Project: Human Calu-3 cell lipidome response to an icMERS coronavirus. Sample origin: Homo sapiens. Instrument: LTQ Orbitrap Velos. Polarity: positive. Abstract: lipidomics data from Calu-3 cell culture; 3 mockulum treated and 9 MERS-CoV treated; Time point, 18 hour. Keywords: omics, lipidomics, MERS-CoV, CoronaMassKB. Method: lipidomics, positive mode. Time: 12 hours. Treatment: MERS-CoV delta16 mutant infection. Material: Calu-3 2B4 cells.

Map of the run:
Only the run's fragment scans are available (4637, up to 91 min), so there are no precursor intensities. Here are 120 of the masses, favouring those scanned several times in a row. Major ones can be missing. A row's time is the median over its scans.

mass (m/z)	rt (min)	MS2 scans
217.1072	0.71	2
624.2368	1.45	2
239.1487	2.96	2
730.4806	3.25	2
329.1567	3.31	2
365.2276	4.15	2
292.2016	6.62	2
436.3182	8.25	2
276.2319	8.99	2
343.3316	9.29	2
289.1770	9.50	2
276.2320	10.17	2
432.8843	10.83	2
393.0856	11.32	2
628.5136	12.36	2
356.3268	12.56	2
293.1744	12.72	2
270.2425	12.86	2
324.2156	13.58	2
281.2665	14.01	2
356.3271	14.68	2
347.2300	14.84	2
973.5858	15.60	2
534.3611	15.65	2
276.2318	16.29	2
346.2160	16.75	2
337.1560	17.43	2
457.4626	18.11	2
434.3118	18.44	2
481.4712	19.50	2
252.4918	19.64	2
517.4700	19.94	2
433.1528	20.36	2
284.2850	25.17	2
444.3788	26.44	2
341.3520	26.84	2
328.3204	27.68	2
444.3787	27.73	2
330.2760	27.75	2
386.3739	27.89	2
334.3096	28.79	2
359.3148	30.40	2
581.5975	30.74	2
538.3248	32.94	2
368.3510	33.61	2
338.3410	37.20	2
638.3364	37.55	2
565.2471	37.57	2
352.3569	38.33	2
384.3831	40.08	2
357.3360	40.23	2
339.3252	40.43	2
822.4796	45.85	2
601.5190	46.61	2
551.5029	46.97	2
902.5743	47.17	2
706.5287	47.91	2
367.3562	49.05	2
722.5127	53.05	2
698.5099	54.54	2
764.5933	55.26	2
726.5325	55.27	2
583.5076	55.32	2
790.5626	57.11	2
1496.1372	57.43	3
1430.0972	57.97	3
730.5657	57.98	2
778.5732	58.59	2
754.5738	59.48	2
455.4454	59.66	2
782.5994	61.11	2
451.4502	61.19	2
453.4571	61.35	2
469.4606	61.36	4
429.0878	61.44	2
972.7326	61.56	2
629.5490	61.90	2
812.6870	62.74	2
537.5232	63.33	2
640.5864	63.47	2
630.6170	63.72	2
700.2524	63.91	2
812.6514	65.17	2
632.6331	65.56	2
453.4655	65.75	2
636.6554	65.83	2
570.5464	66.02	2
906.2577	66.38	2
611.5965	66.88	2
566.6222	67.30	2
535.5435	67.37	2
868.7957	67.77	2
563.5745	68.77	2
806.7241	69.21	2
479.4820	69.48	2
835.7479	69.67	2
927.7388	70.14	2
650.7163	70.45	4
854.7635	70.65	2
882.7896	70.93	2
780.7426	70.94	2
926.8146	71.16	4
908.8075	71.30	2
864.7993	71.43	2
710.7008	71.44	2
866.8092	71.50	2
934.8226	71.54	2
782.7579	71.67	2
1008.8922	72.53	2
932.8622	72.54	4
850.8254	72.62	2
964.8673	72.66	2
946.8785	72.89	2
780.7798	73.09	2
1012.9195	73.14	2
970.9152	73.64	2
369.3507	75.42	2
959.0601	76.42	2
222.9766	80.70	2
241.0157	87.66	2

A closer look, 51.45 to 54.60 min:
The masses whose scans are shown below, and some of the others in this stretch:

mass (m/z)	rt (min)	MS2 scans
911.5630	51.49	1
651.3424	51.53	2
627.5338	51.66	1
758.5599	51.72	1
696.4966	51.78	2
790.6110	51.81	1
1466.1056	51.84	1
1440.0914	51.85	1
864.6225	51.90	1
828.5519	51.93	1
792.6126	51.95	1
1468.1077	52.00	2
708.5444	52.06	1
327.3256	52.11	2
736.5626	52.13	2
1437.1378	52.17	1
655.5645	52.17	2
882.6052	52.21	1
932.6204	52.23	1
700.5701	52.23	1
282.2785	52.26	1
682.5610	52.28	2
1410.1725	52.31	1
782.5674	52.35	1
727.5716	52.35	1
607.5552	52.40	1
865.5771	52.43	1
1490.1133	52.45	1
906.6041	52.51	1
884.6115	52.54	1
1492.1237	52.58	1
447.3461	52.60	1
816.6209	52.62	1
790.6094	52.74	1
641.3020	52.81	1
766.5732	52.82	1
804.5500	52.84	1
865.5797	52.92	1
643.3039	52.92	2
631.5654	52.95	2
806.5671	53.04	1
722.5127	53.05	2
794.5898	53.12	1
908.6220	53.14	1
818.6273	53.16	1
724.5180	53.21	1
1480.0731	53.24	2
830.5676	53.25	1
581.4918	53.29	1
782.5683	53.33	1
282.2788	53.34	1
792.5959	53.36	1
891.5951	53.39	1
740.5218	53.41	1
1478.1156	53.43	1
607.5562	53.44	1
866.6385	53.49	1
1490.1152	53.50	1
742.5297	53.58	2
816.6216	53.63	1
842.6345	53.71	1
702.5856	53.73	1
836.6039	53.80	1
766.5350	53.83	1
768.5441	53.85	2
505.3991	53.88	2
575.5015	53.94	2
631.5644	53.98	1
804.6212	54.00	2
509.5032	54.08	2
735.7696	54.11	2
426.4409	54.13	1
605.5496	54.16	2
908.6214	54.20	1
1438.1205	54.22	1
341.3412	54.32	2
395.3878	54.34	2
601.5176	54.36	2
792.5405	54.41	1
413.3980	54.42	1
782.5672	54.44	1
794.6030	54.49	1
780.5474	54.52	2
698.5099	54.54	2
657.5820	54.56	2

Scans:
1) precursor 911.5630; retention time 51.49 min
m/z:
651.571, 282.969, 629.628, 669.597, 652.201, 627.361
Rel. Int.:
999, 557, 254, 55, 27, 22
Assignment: Likely the lipid PI 38:3 (C47H85O13P, [M+Na]+). This scan alone may not settle the call.

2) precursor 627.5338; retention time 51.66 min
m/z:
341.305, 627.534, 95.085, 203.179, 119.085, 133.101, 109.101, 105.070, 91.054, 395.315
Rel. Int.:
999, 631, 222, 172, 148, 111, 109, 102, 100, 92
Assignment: Ion formula probably C41H71O4+.
Annotated peaks:
  627.534 precursor
  395.315 C24H43O4+
  341.305 C21H41O3+
  203.179 C15H23+
  133.101 C10H13+
  119.085 C9H11+
  109.101 C8H13+
  105.070 C8H9+
  95.085 C7H11+
  91.054 C7H7+

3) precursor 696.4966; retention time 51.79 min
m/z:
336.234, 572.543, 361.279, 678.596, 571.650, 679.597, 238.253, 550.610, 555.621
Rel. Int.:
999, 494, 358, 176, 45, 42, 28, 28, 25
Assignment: The ion is C39H71NO7P+. This scan alone may not settle the call.

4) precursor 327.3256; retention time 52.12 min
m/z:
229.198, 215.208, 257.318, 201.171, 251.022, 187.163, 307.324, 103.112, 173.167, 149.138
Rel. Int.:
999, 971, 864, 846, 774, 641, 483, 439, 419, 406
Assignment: The ion is C21H43O2+. This scan alone may not settle the call. Some main peaks are unassigned, so the spectrum may be mixed.

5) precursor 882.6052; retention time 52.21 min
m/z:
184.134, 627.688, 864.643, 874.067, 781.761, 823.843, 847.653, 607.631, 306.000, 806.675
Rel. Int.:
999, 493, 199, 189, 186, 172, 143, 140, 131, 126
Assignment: Ion formula probably C45H89NO13P+. This ion alone may not settle the call.

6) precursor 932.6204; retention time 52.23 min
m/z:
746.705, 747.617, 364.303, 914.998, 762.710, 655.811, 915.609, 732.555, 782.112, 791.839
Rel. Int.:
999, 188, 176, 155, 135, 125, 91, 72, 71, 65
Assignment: Ion formula probably C49H91NO13P+. This scan alone may not settle the call. Some main peaks are unassigned, so the spectrum may be mixed.

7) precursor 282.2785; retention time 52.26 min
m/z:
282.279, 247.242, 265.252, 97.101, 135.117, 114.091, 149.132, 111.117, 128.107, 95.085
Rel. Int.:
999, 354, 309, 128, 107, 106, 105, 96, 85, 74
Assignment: Tentatively the lipid FA 18:1 amide (C18H35NO, [M+H]+).
Annotated peaks:
  282.279 precursor
  265.252 C18H33O+
  247.242 C18H31+
  149.132 C11H17+
  135.117 C10H15+
  128.107 C7H14NO+
  114.091 C6H12NO+
  111.117 C8H15+
  97.101 C7H13+
  95.085 C7H11+

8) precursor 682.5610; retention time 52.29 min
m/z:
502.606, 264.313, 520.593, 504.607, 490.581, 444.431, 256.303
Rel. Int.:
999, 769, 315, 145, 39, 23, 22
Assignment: The ion is C40H76NO7+. This scan alone may not settle the call. Some main peaks are unassigned, so the spectrum may be mixed.

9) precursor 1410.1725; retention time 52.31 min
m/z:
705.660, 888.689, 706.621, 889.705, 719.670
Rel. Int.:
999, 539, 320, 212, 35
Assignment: Ion formula probably C78H163N4O12P2+. This ion alone may not settle the call. Some main peaks are unassigned, so the spectrum may be mixed.

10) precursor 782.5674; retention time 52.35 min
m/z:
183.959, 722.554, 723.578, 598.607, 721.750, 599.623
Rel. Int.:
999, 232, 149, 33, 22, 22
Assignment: Ion formula probably C44H81NO8P+. Some main peaks are unassigned, so the spectrum may be mixed.

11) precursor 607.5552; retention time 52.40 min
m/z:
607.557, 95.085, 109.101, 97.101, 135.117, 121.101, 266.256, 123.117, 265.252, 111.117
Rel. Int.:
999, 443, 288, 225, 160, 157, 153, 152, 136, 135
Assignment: Ion formula probably C39H73O4+.

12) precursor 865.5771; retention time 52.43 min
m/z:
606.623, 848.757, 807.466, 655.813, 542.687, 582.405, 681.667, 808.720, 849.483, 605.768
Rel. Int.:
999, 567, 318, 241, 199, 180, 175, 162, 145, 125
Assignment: Ion formula probably C45H86O13P+. This ion alone may not settle the call. Some main peaks are unassigned, so the spectrum may be mixed.

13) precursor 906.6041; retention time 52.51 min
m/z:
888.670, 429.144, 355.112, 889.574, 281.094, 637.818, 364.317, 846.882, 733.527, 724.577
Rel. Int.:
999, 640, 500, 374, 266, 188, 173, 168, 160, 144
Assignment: Ion formula probably C47H89NO13P+. This scan alone may not settle the call.

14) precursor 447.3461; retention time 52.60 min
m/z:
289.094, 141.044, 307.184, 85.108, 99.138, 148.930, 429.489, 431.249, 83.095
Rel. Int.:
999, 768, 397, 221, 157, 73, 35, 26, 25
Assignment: Ion formula probably C28H47O4+. This scan alone may not settle the call. Some main peaks are unassigned, so the spectrum may be mixed.

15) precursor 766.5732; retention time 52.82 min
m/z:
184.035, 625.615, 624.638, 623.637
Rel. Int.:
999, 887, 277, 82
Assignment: Ion formula probably C44H81NO7P+.

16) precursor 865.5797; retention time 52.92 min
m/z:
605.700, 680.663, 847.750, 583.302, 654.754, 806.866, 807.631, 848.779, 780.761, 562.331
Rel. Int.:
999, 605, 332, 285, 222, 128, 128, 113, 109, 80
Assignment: Ion formula probably C45H86O13P+. This ion alone may not settle the call. Some main peaks are unassigned, so the spectrum may be mixed.

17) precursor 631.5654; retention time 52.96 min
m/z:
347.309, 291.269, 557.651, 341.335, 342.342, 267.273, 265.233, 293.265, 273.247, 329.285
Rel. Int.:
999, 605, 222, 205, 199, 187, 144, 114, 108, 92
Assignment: Ion formula probably C41H75O4+.

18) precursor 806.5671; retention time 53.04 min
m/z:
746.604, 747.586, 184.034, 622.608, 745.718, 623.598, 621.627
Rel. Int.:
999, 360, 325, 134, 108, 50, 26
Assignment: The ion is C46H81NO8P+. This scan alone may not settle the call. Some main peaks are unassigned, so the spectrum may be mixed.

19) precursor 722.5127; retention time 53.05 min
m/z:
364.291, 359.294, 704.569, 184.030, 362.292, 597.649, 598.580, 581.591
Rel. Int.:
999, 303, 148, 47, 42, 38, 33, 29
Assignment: The ion is C41H73NO7P+. This scan alone may not settle the call.

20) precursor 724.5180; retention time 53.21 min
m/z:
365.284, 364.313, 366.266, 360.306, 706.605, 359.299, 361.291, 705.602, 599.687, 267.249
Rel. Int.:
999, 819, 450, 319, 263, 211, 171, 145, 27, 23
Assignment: Ion formula probably C41H73NO7P+. The selected precursor is its M+2 isotope peak.

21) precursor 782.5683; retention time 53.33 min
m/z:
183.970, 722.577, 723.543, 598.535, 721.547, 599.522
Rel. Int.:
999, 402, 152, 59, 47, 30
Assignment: Ion formula probably C44H81NO8P+. This scan alone may not settle the call. Some main peaks are unassigned, so the spectrum may be mixed.

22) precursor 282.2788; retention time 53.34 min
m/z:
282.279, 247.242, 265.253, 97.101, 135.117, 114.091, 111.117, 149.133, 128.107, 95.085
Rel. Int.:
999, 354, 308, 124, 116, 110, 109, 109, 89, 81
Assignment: Tentatively the lipid FA 18:1 amide (C18H35NO, [M+H]+).
Annotated peaks:
  282.279 precursor
  265.253 C18H33O+
  247.242 C18H31+
  149.133 C11H17+
  135.117 C10H15+
  128.107 C7H14NO+
  114.091 C6H12NO+
  111.117 C8H15+
  97.101 C7H13+
  95.085 C7H11+

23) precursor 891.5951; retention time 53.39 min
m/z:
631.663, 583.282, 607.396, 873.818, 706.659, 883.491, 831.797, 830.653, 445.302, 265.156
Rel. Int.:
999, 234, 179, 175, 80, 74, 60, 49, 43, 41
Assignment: Ion formula probably C47H88O13P+. This scan alone may not settle the call. Some main peaks are unassigned, so the spectrum may be mixed.

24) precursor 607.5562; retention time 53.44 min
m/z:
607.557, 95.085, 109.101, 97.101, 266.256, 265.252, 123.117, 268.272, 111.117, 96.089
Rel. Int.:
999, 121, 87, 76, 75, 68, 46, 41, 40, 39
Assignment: Fragments with one fitting formula: 123.117 C9H15+, 111.117 C8H15+, 109.101 C8H13+, 97.101 C7H13+, 95.085 C7H11+.

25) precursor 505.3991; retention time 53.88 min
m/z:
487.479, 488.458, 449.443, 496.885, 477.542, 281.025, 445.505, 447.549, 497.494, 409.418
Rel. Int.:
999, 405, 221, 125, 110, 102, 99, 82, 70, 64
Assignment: Ion formula probably C30H53N2O4+. This scan alone may not settle the call.

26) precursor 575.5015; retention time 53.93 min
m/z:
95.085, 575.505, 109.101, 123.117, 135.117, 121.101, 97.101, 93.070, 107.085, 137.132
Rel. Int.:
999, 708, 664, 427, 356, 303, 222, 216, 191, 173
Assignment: C37H67O4+; most likely C37H68O5 as [M+H-H2O]+. No structure assigned.
Annotated peaks:
  575.505 precursor
  137.132 C10H17+
  135.117 C10H15+
  123.117 C9H15+
  121.101 C9H13+
  109.101 C8H13+
  107.085 C8H11+
  97.101 C7H13+
  95.085 C7H11+
  93.070 C7H9+

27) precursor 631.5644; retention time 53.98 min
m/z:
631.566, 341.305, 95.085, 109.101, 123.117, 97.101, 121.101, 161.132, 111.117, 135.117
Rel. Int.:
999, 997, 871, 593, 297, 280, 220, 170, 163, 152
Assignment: C41H75O4+; most likely C41H76O5 as [M+H-H2O]+. No structure assigned.
Annotated peaks:
  631.566 precursor
  341.305 C21H41O3+
  161.132 C12H17+
  135.117 C10H15+
  123.117 C9H15+
  121.101 C9H13+
  111.117 C8H15+
  109.101 C8H13+
  97.101 C7H13+
  95.085 C7H11+

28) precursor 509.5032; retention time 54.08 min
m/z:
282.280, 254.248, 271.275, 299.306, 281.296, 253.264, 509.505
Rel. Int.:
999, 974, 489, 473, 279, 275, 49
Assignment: C32H65N2O2+; most likely C32H64N2O2 as [M+H]+. No structure assigned.
Annotated peaks:
  509.505 precursor
  299.306 C18H39N2O+
  282.280 C18H36NO+
  281.296 C18H37N2+
  271.275 C16H35N2O+
  254.248 C16H32NO+
  253.264 C16H33N2+
Chance of each structure for C32H64N2O2 [M+H]+:
  N-[2-(tetradecanoylamino)ethyl]hexadecanamide, CCCCCCCCCCCCCCCC(=O)NCCNC(=O)CCCCCCCCCCCCC: 0.50
  something else: 0.50

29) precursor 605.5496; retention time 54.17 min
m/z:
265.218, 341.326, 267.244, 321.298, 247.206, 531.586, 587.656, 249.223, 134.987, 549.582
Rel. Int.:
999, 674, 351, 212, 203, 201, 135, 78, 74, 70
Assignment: The ion is C39H73O4+. This scan alone may not settle the call.

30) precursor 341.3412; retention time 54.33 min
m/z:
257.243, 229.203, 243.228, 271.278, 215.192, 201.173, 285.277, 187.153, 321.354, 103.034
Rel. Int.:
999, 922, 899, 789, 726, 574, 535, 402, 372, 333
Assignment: Unknown.

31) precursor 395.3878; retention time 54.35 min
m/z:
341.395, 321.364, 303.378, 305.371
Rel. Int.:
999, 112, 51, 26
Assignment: Ion formula probably C26H51O2+. This scan alone may not settle the call. Some main peaks are unassigned, so the spectrum may be mixed.

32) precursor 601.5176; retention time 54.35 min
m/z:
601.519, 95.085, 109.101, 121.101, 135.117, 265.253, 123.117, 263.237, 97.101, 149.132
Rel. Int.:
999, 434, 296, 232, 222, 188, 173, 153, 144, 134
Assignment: Ion formula probably C39H69O4+.
Annotated peaks:
  601.519 precursor
  265.253 C18H33O+
  263.237 C18H31O+
  149.132 C11H17+
  135.117 C10H15+
  123.117 C9H15+
  121.101 C9H13+
  109.101 C8H13+
  97.101 C7H13+
  95.085 C7H11+

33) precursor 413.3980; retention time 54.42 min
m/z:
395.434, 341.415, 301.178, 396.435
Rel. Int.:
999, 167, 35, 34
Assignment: Ion formula probably C26H53O3+. This scan alone may not settle the call. Some main peaks are unassigned, so the spectrum may be mixed.

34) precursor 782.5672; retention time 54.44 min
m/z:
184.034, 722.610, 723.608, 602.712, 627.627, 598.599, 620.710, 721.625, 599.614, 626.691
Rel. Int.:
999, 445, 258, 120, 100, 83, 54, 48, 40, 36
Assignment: Ion formula probably C44H81NO8P+. This scan alone may not settle the call.

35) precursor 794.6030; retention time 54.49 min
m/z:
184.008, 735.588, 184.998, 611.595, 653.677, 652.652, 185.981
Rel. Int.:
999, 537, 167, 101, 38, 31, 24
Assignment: Tentatively the lipid PC 38:3 (C46H86NO8P, [M+H-H2O]+). This scan alone may not settle the call.

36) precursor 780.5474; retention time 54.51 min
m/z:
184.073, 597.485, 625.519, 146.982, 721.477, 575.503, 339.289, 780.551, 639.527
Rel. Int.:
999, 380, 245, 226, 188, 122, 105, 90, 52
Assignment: Ion formula probably C42H80NNaO8P+. Likely class: Glycerophospholipids.
Annotated peaks:
  780.551 precursor
  721.477 C39H71NaO8P+
  575.503 C37H67O4+
  339.289 C21H39O3+
  146.982 C2H5NaO4P+

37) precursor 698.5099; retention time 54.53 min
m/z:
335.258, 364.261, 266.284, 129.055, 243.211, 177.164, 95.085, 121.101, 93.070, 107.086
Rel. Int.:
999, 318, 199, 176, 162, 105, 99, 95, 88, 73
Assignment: The ion is C39H73NO7P+.
Annotated peaks:
  364.261 C18H39NO4P+
  335.258 C21H35O3+
  266.284 C18H36N+
  243.211 C18H27+
  177.164 C13H21+
  129.055 C6H9O3+
  121.101 C9H13+
  107.086 C8H11+
  95.085 C7H11+
  93.070 C7H9+

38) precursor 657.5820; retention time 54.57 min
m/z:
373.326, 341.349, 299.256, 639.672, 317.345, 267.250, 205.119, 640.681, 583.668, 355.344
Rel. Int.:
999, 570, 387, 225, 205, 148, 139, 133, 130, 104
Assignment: The ion is C43H77O4+. This scan alone may not settle the call.

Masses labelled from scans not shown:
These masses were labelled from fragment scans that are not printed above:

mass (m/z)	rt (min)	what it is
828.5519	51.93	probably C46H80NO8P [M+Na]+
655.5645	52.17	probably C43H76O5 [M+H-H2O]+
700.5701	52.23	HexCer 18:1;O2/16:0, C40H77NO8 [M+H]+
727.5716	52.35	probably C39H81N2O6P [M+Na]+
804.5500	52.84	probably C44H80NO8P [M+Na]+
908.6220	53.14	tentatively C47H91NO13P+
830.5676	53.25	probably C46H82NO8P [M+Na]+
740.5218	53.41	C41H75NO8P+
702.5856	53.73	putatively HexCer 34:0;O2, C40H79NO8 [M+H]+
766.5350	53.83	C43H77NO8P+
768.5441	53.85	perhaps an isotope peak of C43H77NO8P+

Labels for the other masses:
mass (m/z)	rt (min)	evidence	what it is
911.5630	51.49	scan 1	likely PI 38:3, C47H85O13P [M+Na]+
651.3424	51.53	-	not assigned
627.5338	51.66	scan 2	tentatively C41H71O4+
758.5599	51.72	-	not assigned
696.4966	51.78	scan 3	probably C39H71NO7P+
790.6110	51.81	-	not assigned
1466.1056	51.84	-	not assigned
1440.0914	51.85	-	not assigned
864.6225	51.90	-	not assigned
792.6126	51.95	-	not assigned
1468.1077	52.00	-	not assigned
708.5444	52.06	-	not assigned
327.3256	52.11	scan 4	probably C21H43O2+ (the spectrum may be mixed)
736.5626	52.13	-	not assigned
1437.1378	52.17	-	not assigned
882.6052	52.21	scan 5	tentatively C45H89NO13P+
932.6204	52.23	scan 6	tentatively C49H91NO13P+ (the spectrum may be mixed)
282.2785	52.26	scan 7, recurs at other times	tentatively FA 18:1 amide, C18H35NO [M+H]+, usually a lab contaminant (perhaps background, or a peak's tail)
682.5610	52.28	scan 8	probably C40H76NO7+ (the spectrum may be mixed)
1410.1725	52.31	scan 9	tentatively C78H163N4O12P2+ (the spectrum may be mixed)
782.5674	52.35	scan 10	tentatively C44H81NO8P+ (the spectrum may be mixed)
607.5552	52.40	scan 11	perhaps an isotope peak of C39H73O4+
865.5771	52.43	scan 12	tentatively C45H86O13P+ (the spectrum may be mixed)
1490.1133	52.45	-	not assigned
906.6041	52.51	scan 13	tentatively C47H89NO13P+
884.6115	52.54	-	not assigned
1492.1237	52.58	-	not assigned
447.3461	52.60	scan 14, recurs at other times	tentatively C28H47O4+ (the spectrum may be mixed) (perhaps background, or a peak's tail)
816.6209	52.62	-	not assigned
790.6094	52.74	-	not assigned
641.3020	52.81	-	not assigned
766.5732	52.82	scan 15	tentatively C44H81NO7P+
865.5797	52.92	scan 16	tentatively C45H86O13P+ (the spectrum may be mixed)
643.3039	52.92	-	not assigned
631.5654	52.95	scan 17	tentatively C41H75O4+
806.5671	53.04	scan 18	probably C46H81NO8P+ (the spectrum may be mixed)
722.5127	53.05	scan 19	probably C41H73NO7P+
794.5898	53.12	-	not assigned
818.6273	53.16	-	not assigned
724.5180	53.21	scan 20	perhaps an isotope peak of C41H73NO7P+
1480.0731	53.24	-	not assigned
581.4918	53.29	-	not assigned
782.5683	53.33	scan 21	tentatively C44H81NO8P+ (the spectrum may be mixed)
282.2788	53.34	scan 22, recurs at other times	tentatively FA 18:1 amide, C18H35NO [M+H]+, usually a lab contaminant (perhaps background, or a peak's tail)
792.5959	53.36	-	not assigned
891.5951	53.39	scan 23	tentatively C47H88O13P+ (the spectrum may be mixed)
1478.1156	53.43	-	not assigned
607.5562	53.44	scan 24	not assigned
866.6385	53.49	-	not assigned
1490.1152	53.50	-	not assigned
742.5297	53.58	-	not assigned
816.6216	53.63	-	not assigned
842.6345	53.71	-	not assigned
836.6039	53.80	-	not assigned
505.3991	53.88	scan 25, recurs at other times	tentatively C30H53N2O4+ (perhaps background, or a peak's tail)
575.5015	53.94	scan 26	probably C37H68O5 [M+H-H2O]+
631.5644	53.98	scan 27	probably C41H76O5 [M+H-H2O]+
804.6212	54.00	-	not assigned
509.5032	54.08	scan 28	probably C32H64N2O2 [M+H]+
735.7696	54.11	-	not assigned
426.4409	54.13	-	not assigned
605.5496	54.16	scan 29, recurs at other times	probably C39H73O4+ (perhaps background, or a peak's tail)
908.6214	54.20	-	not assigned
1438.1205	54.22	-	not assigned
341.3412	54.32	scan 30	not assigned
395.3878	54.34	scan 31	tentatively C26H51O2+ (the spectrum may be mixed)
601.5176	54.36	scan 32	tentatively C39H69O4+
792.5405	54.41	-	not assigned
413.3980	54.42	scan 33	tentatively C26H53O3+ (the spectrum may be mixed)
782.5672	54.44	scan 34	tentatively C44H81NO8P+
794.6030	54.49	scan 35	tentatively PC 38:3, C46H86NO8P [M+H-H2O]+
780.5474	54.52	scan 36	tentatively C42H80NNaO8P+
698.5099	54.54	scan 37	C39H73NO7P+
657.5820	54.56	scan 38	probably C43H77O4+